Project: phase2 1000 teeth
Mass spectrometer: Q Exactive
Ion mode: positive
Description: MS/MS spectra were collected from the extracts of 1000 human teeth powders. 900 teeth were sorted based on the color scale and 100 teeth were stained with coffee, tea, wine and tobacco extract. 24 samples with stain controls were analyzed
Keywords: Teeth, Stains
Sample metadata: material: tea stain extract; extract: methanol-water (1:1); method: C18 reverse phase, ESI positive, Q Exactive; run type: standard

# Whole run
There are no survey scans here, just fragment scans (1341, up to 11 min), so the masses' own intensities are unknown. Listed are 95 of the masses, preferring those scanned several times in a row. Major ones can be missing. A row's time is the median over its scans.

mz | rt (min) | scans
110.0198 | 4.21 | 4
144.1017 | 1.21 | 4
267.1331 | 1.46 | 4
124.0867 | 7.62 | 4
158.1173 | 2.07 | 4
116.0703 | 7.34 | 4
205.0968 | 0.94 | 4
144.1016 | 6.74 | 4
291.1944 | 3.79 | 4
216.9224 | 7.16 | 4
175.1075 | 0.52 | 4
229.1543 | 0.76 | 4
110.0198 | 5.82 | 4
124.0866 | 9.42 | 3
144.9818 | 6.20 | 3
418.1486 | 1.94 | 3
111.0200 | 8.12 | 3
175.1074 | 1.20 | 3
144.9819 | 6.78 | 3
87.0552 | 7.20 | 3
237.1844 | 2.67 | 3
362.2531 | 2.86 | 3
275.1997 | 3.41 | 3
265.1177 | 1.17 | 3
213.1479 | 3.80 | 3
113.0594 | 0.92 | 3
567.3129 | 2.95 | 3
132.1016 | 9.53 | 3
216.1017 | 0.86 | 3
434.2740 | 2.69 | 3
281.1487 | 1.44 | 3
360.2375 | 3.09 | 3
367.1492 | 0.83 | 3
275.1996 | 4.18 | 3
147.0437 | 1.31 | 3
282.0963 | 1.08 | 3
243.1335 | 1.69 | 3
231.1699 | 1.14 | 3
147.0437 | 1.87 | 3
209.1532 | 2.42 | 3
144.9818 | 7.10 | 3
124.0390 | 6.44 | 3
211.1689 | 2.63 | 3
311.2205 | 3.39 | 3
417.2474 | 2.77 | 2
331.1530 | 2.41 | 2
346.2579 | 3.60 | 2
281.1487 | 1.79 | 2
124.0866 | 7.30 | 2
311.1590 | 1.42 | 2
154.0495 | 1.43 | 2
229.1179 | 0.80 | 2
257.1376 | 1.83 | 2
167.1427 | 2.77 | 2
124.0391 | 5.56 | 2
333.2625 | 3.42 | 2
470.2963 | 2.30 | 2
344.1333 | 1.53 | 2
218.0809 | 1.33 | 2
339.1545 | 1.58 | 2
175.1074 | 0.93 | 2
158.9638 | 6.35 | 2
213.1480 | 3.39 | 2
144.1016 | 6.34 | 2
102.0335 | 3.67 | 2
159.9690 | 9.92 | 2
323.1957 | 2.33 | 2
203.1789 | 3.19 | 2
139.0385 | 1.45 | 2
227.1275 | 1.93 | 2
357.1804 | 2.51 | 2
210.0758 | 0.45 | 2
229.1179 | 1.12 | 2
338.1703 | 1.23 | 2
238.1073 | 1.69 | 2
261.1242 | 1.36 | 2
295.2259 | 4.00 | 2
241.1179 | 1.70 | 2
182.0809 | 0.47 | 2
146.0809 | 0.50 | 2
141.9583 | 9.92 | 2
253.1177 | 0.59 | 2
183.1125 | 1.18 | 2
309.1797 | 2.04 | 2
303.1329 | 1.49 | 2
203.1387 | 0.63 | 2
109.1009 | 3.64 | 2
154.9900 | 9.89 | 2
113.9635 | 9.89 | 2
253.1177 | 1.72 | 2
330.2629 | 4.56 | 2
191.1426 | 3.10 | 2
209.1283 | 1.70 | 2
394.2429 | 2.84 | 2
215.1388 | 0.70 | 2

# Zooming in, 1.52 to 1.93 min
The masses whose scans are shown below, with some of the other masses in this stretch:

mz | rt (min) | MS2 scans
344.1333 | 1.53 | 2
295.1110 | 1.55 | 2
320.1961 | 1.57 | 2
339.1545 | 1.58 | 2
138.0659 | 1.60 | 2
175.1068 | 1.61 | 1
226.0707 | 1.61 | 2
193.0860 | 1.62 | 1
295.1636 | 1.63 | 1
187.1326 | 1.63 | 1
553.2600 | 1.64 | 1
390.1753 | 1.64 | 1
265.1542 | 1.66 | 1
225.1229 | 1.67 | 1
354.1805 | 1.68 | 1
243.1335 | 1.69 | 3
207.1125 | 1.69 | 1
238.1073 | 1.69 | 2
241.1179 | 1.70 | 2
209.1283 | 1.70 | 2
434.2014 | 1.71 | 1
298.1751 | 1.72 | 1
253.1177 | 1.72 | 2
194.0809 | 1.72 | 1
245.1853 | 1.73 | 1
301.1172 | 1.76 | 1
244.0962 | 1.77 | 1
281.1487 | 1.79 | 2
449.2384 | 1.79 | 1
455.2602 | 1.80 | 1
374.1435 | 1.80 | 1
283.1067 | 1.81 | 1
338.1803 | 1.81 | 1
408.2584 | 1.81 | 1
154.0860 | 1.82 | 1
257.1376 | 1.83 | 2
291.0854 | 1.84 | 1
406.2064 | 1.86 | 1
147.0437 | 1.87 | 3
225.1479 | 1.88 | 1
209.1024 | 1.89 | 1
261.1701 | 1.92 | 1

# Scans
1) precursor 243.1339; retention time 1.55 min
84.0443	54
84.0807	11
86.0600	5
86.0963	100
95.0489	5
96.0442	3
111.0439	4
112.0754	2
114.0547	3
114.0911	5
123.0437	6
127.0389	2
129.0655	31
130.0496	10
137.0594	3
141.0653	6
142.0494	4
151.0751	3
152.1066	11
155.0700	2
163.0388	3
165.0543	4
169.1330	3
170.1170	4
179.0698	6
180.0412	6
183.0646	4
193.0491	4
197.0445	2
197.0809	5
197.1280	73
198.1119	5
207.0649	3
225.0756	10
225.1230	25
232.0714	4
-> Assigned ions: 197.1280 C10H17N2O2+, 129.0655 C5H9N2O2+, 86.0963 C5H12N+, 84.0443 C4H6NO+. Ion C11H19N2O4+, likely [M+H]+ of C11H18N2O4; structure open. Estimated probability 0.80. Likely class: Carboxylic acids and derivatives.
Structure candidates for C11H18N2O4 [M+H]+, most likely first: 3-(5-butan-2-yl-3,6-dioxopiperazin-2-yl)propanoic acid, CCC(C)C1NC(=O)C(CCC(=O)O)NC1=O (7%) | PyroglutamylIsoleucine, CCC(C)C(NC(=O)C1CCC(=O)N1)C(=O)O (6%) | Pyroglutamylleucine, CC(C)CC(NC(=O)C1CCC(=O)N1)C(=O)O (5%) | other (82%)

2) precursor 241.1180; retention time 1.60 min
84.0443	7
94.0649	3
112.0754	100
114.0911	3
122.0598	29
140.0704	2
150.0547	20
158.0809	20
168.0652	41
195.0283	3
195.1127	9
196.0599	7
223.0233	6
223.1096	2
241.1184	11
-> Composition C11H17N2O4+; not identified further. Estimated probability 0.95. Likely class: Carboxylic acids and derivatives.

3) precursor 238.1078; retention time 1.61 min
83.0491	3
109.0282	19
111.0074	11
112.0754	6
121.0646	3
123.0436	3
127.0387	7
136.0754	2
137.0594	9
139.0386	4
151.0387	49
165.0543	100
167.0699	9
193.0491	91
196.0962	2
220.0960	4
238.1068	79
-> Best ion formula, uncertain: C12H16NO4+. Estimated probability 0.67.

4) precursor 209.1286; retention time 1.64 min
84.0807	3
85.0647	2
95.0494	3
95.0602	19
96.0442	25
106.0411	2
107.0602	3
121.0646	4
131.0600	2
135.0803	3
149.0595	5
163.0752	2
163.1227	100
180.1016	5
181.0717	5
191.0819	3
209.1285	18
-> Composition C11H17N2O2+; not identified further. Estimated probability 1.00. Likely class: Carboxylic acids and derivatives.

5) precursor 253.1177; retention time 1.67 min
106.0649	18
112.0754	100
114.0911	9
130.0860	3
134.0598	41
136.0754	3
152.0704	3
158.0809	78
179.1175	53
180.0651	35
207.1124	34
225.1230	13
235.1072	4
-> Ion C12H17N2O4+, likely [M+H]+ of C12H16N2O4; structure open. Estimated probability 0.85.

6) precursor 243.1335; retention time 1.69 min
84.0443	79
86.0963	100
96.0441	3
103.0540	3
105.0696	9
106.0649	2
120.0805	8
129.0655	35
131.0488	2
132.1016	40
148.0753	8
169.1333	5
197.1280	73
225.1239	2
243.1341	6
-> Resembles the [M+H]+ spectrum of Pyroglutamylvaline (CC(C)C(NC(=O)C1CCC(=O)N1)C(=O)O, m/z 229.1183); the precursor differs by +CH2. 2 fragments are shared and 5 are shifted. Ion C11H19N2O4+, neutral C11H18N2O4. Most simply one more CH2 (methylated form or homolog), position undetermined. The link is tentative.

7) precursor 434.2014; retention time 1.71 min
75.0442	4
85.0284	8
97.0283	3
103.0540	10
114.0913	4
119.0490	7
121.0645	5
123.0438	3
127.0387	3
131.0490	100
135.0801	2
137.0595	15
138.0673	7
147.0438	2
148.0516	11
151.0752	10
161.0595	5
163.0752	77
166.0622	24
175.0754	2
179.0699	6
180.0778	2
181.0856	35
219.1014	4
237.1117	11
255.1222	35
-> Tentatively COc1cc(C=CCO)ccc1OC(CO)COC1OC(CO)C(O)C(O)C1O or a related isomer (C19H28O10, [M+NH4]+). Estimated probability 0.52.
Structure candidates for C19H28O10 [M+NH4]+, most likely first: COc1cc(C=CCO)ccc1OC(CO)COC1OC(CO)C(O)C(O)C1O (28%) | COc1cc(C=CCOC(CO)COC2OC(CO)C(O)C(O)C2O)ccc1O (13%) | other (59%)

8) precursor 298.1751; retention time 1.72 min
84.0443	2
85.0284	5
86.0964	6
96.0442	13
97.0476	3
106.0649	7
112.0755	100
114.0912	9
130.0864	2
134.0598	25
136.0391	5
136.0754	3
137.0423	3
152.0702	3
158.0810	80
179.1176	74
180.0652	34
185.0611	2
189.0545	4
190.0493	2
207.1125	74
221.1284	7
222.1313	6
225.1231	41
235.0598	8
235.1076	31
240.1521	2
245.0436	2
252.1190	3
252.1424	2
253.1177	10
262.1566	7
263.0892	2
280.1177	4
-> Best ion formula, uncertain: C14H24N3O4+. Another ion of the same compound would help confirm this. Estimated probability 0.68.

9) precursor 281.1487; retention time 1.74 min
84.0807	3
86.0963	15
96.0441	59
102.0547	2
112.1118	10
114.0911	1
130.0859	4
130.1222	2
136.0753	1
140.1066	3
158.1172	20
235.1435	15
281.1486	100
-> Tentatively 4-methyl-2-(2-pyridin-3-yloxypropanoylamino)pentanoic acid, CC(C)CC(NC(=O)C(C)Oc1cccnc1)C(=O)O or a related isomer (C14H20N2O4, [M+H]+). Estimated probability 0.51. Likely class: Carboxylic acids and derivatives.
Structure candidates for C14H20N2O4 [M+H]+, most likely first: 4-methyl-2-(2-pyridin-3-yloxypropanoylamino)pentanoic acid, CC(C)CC(NC(=O)C(C)Oc1cccnc1)C(=O)O (42%) | 3-methyl-2-(2-pyridin-3-yloxypropanoylamino)pentanoic acid, CCC(C)C(NC(=O)C(C)Oc1cccnc1)C(=O)O (31%) | other (27%)

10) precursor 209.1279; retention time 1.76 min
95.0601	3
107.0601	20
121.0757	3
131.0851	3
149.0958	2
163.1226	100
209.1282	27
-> Composition C11H17N2O2+; not identified further. Estimated probability 1.00. Likely class: Carboxylic acids and derivatives.

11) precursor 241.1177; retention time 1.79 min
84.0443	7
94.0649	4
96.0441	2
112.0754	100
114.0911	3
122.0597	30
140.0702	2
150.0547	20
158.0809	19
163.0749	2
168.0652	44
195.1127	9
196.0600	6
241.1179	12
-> Composition C11H17N2O4+; not identified further. Estimated probability 0.95. Likely class: Carboxylic acids and derivatives.

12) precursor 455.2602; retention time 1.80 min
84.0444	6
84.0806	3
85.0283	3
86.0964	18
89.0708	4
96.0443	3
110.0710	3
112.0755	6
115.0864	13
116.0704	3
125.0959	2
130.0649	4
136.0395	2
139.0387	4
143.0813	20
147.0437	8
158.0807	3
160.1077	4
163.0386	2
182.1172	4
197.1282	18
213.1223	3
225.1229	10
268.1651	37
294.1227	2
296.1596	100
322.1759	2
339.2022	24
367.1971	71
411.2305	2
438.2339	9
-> Ion C20H35N6O6+, likely [M+H]+ of C20H34N6O6; structure open. Estimated probability 0.91.
Structure candidates for C20H34N6O6 [M+H]+, most likely first: CC(C)CC(NC(=O)C1CCC(=O)N1)C(=O)NC(C)C(=O)NC(C)C(=O)NC(C)C(N)=O (in silico) (14%) | CCC(C)C(NC(=O)C1CCC(=O)N1)C(=O)NC(C)C(=O)NC(C)C(=O)NC(C)C(N)=O (in silico) (8%) | other (78%)

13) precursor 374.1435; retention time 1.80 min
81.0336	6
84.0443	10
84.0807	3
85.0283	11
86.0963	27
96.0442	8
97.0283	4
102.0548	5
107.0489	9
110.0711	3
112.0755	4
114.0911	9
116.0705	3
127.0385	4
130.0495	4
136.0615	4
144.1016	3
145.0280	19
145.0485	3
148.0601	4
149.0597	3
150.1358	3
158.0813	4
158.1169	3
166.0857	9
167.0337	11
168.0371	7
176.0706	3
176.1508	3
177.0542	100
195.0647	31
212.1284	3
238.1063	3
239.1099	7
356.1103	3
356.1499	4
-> Composition C16H24NO9+; not identified further. Estimated probability 0.98.

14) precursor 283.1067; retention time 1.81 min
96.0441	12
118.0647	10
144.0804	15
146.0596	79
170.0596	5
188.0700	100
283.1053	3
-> Composition C16H15N2O3+; not identified further. Estimated probability 0.94.
Structure candidates for C16H15N2O3 [M]+, most likely first: O=C(O)C(Cc1c[nH]c2ccccc12)[n+]1cccc(O)c1 (in silico) (23%) | other (77%)

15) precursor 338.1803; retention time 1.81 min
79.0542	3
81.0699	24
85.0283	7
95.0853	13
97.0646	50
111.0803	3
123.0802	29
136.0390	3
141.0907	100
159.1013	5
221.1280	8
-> Assigned product ions: 141.0907 C8H13O2+, 123.0802 C8H11O+, 97.0646 C6H9O+. Ion C14H28NO8+, likely [M+NH4]+ of C14H24O8; structure open. Estimated probability 0.97.

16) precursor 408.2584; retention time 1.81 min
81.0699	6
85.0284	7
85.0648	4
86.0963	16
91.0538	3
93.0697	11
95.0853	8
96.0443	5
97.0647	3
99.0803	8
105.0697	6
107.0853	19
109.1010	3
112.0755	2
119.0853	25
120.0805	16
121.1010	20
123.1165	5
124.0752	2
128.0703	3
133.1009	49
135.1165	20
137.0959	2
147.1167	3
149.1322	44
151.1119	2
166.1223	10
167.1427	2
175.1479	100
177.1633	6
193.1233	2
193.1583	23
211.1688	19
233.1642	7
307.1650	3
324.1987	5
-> Fragments: 175.1479 C13H19+, 149.1322 C11H17+, 133.1009 C10H13+. Ion C19H38NO8+, likely [M+NH4]+ of C19H34O8; structure open. Estimated probability 0.95.

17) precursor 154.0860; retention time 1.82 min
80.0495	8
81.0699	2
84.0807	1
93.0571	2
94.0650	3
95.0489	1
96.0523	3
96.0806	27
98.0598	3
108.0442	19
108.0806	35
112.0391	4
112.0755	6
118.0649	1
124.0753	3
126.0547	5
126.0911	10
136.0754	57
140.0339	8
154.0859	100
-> Peaks explained: 136.0754 C8H10NO+, 108.0806 C7H10N+, 96.0806 C6H10N+. Composition C8H12NO2+; not identified further. Estimated probability 1.00.

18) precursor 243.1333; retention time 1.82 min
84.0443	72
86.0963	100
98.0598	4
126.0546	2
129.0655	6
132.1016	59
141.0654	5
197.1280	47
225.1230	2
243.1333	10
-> Assigned ions: 86.0963 C5H12N+, 84.0443 C4H6NO+. Ion C11H19N2O4+, likely [M+H]+ of C11H18N2O4; structure open. Estimated probability 0.83. Likely class: Carboxylic acids and derivatives.
Structure candidates for C11H18N2O4 [M+H]+, most likely first: 3-(5-butan-2-yl-3,6-dioxopiperazin-2-yl)propanoic acid, CCC(C)C1NC(=O)C(CCC(=O)O)NC1=O (7%) | PyroglutamylIsoleucine, CCC(C)C(NC(=O)C1CCC(=O)N1)C(=O)O (6%) | Pyroglutamylleucine, CC(C)CC(NC(=O)C1CCC(=O)N1)C(=O)O (5%) | other (82%)

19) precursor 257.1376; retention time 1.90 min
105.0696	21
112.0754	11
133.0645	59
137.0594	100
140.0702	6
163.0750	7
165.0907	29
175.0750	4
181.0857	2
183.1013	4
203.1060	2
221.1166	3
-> [M+H]+ of C13H20O5; best candidate, uncertain: 2-[4-(3-Hydroxypropyl)-2-methoxyphenoxy]-1,3-propanediol, COc1cc(CCCO)ccc1OC(CO)CO. Estimated probability 0.65. Likely class: Phenol ethers.
Structure candidates for C13H20O5 [M+H]+, most likely first: 2-[4-(3-Hydroxypropyl)-2-methoxyphenoxy]-1,3-propanediol, COc1cc(CCCO)ccc1OC(CO)CO (65%) | other (35%)

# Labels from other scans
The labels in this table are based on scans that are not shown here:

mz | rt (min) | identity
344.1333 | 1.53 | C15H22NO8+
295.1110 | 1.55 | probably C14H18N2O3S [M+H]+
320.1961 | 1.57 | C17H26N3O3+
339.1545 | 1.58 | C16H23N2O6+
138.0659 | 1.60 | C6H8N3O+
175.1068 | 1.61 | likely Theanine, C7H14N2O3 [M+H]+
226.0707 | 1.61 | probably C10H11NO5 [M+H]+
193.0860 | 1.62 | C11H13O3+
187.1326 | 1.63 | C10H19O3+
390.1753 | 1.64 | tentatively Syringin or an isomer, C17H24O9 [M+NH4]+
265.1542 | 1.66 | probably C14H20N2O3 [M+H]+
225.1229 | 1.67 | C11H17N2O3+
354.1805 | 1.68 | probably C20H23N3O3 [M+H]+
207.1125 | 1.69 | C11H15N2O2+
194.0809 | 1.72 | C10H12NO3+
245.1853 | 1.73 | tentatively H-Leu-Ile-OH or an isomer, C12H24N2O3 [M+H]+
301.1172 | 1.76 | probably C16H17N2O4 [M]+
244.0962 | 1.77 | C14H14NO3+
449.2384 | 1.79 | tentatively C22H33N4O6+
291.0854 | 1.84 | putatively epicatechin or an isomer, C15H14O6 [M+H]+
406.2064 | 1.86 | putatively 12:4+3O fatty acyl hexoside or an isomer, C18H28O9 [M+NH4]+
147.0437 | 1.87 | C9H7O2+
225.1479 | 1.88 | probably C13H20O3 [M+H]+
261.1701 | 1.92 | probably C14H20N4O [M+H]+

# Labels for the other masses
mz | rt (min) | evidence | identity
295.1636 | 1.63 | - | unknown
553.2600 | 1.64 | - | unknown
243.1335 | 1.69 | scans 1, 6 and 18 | probably C11H18N2O4 [M+H]+
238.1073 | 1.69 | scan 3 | tentatively C12H16NO4+
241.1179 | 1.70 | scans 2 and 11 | C11H17N2O4+
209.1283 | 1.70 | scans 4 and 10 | C11H17N2O2+
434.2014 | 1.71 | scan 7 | tentatively COc1cc(C=CCO)ccc1OC(CO)COC1OC(CO)C(O)C(O)C1O or an isomer, C19H28O10 [M+NH4]+
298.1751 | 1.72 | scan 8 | tentatively C14H24N3O4+
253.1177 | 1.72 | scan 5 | probably C12H16N2O4 [M+H]+
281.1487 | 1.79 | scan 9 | tentatively 4-methyl-2-(2-pyridin-3-yloxypropanoylamino)pentanoic acid or an isomer, C14H20N2O4 [M+H]+
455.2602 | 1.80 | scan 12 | probably C20H34N6O6 [M+H]+
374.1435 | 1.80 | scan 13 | C16H24NO9+
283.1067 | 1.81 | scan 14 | C16H15N2O3+
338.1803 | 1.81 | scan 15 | probably C14H24O8 [M+NH4]+
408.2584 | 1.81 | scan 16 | probably C19H34O8 [M+NH4]+
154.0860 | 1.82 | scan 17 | C8H12NO2+
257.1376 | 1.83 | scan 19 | tentatively 2-[4-(3-Hydroxypropyl)-2-methoxyphenoxy]-1,3-propanediol, C13H20O5 [M+H]+
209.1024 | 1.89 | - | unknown